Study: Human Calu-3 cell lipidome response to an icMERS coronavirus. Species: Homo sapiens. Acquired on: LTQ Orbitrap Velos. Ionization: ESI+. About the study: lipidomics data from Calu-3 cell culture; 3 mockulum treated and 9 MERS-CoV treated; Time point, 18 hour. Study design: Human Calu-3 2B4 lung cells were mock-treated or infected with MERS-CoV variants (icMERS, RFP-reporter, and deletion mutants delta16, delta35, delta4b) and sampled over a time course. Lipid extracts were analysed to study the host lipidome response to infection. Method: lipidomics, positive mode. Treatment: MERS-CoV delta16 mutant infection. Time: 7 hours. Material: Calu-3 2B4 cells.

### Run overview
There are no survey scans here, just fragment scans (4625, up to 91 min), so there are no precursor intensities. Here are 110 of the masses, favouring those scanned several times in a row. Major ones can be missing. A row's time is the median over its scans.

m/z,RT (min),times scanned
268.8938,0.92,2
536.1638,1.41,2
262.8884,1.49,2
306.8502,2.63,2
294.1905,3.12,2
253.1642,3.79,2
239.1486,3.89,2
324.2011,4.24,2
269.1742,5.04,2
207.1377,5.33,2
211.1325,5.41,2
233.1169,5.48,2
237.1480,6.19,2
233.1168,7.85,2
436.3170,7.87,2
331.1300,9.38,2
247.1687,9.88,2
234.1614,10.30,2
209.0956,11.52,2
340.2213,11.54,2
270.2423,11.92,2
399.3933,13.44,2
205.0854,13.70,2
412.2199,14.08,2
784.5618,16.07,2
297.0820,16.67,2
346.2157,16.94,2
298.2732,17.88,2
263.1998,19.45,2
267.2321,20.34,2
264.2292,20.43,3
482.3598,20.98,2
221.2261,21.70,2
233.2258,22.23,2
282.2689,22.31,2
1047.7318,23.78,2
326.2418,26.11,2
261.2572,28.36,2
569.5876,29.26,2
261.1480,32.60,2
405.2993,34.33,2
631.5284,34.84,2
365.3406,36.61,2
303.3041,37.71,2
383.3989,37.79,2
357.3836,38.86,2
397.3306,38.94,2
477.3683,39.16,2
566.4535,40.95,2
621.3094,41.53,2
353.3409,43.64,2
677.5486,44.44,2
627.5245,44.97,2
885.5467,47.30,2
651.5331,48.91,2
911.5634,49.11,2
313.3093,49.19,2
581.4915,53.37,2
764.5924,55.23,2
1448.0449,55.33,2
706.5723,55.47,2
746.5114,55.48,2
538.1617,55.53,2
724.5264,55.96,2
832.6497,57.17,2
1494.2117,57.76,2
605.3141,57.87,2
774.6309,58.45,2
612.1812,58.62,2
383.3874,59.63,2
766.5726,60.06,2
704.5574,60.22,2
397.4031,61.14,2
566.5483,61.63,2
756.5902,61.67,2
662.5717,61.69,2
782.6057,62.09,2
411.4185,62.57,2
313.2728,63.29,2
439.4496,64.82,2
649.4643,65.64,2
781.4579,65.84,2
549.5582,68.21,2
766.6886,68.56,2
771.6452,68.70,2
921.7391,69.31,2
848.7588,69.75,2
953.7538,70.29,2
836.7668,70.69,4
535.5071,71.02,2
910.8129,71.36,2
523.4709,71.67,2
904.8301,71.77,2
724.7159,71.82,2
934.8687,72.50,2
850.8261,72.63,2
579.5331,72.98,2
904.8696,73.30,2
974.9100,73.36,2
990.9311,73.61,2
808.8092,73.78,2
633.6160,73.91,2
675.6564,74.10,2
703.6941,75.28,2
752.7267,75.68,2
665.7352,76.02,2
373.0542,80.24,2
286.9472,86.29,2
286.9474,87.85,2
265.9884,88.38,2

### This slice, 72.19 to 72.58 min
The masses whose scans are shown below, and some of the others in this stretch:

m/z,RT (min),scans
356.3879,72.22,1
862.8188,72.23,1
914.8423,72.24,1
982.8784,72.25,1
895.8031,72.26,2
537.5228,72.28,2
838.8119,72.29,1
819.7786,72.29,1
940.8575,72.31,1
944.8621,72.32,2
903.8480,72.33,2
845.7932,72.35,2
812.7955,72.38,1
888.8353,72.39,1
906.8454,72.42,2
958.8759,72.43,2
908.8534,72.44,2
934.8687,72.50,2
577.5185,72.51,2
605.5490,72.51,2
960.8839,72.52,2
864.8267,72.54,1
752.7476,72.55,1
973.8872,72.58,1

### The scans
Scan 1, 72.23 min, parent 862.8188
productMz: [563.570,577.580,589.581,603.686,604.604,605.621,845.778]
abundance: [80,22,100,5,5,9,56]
Ion formula probably C55H108NO5+.

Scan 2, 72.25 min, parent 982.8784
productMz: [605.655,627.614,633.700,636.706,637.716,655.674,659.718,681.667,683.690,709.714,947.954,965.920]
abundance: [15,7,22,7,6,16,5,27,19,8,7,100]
Ion formula probably C63H116NO6+. A better scan would help confirm this. Much of the strong signal is not assigned to this ion.

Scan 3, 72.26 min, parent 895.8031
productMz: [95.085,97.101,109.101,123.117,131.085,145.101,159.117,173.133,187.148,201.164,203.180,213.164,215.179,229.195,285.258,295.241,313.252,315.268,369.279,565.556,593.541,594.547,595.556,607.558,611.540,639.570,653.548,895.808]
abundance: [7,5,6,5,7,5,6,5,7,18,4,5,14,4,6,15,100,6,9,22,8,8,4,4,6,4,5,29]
Fragments with one fitting formula: 173.133 C13H17+, 159.117 C12H15+, 131.085 C10H11+, 109.101 C8H13+, 95.085 C7H11+.

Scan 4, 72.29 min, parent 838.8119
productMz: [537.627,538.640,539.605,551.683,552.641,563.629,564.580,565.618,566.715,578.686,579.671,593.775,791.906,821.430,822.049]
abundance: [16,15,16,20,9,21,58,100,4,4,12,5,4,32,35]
Ion formula probably C53H106NO5+. The selected precursor is its M+2 isotope peak.

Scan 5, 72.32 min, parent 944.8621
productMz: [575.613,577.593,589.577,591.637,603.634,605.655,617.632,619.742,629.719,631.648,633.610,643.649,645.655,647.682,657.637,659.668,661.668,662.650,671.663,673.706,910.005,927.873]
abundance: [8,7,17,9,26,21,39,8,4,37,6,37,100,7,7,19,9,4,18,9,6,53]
Ion formula probably C60H114NO6+.

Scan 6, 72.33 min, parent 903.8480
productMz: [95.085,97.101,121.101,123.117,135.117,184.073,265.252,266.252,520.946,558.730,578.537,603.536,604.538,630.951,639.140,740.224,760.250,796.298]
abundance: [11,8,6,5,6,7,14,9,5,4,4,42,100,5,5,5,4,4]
Ion formula probably C57H111N2O5+. Another ion of the same compound would help confirm this.

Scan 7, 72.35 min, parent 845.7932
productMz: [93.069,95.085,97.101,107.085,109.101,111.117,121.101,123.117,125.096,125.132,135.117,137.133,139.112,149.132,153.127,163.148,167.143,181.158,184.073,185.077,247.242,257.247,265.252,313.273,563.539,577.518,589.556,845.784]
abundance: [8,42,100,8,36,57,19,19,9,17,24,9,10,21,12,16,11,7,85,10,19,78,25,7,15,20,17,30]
Fragments with one fitting formula: 167.143 C11H19O+, 163.148 C12H19+, 153.127 C10H17O+, 149.132 C11H17+, 139.112 C9H15O+, 137.133 C10H17+, 135.117 C10H15+, 125.132 C9H17+, 125.096 C8H13O+, 123.117 C9H15+, 121.101 C9H13+, 111.117 C8H15+, 109.101 C8H13+, 107.085 C8H11+, 97.101 C7H13+, 95.085 C7H11+, 93.069 C7H9+.

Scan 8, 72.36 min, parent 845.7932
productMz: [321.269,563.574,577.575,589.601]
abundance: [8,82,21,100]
Ion formula probably C55H105O5+. A better scan would help confirm this.

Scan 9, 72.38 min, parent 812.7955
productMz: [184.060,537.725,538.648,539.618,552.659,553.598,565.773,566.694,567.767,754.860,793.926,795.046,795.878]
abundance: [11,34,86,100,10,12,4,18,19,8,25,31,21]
Ion formula probably C51H104NO5+. The selected precursor is its M+2 isotope peak.

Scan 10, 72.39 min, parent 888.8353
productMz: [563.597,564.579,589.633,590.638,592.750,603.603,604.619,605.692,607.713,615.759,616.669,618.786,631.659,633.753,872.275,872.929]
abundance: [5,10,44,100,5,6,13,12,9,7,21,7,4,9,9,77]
Ion formula probably C57H110NO5+.

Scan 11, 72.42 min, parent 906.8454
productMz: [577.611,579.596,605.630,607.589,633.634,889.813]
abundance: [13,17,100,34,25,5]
Ion formula probably C57H112NO6+. A better scan would help confirm this.

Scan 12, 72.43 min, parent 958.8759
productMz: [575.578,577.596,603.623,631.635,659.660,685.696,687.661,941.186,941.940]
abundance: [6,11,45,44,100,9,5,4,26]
Ion formula probably C61H116NO6+. A better scan would help confirm this.

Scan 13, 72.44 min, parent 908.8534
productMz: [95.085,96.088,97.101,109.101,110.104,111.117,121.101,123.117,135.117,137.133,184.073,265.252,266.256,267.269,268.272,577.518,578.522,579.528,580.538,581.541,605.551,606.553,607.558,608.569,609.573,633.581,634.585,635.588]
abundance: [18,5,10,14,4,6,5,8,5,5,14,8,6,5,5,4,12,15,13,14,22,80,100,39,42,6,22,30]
The ion is C57H112NO6+. The selected precursor is its M+2 isotope peak.

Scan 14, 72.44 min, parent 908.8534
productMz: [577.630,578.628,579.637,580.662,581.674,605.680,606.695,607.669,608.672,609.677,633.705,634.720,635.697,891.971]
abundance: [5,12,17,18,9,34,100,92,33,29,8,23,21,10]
The ion is C57H112NO6+. The selected precursor is its M+2 isotope peak.

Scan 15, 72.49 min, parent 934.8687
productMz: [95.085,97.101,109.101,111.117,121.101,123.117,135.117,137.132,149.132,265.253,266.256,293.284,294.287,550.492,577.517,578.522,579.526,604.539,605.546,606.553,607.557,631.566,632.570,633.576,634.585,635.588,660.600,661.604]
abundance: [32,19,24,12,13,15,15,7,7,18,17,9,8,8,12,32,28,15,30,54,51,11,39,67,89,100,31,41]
The ion is C59H114NO6+. The selected precursor is its M+2 isotope peak.

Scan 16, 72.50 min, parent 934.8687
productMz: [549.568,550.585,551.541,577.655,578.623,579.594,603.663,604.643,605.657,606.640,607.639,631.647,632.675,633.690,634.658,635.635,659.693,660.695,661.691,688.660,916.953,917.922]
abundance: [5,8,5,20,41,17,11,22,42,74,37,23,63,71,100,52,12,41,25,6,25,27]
The ion is C59H114NO6+. The selected precursor is its M+2 isotope peak.

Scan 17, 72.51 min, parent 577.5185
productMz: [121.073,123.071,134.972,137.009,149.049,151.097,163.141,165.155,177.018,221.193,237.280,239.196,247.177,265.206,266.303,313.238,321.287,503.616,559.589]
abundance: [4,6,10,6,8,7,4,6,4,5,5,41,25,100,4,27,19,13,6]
Ion formula probably C37H69O4+. A better scan would help confirm this. Much of the strong signal is not assigned to this ion.

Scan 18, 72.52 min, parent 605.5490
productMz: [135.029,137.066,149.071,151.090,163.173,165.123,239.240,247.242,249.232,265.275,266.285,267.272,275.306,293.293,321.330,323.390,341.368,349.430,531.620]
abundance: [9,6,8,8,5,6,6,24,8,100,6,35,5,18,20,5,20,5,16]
Ion formula probably C39H73O4+. Much of the strong signal is not assigned to this ion.

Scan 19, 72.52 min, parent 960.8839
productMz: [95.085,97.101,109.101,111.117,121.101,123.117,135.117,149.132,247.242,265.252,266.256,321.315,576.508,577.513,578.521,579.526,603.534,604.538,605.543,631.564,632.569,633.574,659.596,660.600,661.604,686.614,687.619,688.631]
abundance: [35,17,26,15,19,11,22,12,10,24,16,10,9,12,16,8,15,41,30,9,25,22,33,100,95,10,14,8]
The ion is C61H116NO6+. The selected precursor is its M+2 isotope peak.

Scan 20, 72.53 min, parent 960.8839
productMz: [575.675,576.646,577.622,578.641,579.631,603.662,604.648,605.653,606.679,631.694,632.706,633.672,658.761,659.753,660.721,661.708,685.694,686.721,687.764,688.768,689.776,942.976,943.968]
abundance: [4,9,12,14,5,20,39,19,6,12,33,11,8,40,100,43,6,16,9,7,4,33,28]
Ion formula probably C61H116NO6+. The selected precursor is its M+2 isotope peak.

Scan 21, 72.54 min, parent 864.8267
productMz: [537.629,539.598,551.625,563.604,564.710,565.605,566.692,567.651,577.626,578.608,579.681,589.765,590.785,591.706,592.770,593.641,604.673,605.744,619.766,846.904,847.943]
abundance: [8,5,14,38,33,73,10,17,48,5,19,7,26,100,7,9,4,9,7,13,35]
Ion formula probably C55H108NO5+. The selected precursor is its M+2 isotope peak.

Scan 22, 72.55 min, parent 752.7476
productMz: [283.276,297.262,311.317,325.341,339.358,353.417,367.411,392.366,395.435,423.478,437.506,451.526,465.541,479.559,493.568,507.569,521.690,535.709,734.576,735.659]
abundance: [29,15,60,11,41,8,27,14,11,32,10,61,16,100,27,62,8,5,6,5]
Ion formula probably C48H98NO4+. A better scan would help confirm this.

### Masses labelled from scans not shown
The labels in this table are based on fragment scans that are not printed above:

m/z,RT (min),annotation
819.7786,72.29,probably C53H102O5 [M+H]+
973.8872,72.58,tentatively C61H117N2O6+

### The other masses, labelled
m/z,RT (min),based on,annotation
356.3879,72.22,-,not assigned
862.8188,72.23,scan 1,tentatively C55H108NO5+
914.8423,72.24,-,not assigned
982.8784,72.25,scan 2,tentatively C63H116NO6+ (the spectrum may be mixed)
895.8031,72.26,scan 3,not assigned
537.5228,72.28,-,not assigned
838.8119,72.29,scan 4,perhaps an isotope peak of C53H106NO5+
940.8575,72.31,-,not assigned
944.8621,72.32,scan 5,tentatively C60H114NO6+
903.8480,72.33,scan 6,tentatively C57H111N2O5+
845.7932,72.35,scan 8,tentatively C55H105O5+
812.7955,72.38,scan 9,perhaps an isotope peak of C51H104NO5+
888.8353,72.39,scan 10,tentatively C57H110NO5+
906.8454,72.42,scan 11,tentatively C57H112NO6+
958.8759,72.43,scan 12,tentatively C61H116NO6+
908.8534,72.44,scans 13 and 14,perhaps an isotope peak of C57H112NO6+
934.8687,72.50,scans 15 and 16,perhaps an isotope peak of C59H114NO6+
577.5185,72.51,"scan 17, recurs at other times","tentatively C37H69O4+ (the spectrum may be mixed) (perhaps background, or a peak's tail)"
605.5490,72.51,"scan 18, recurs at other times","tentatively C39H73O4+ (the spectrum may be mixed) (perhaps background, or a peak's tail)"
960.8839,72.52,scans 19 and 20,perhaps an isotope peak of C61H116NO6+
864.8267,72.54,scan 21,perhaps an isotope peak of C55H108NO5+
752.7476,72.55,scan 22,tentatively C48H98NO4+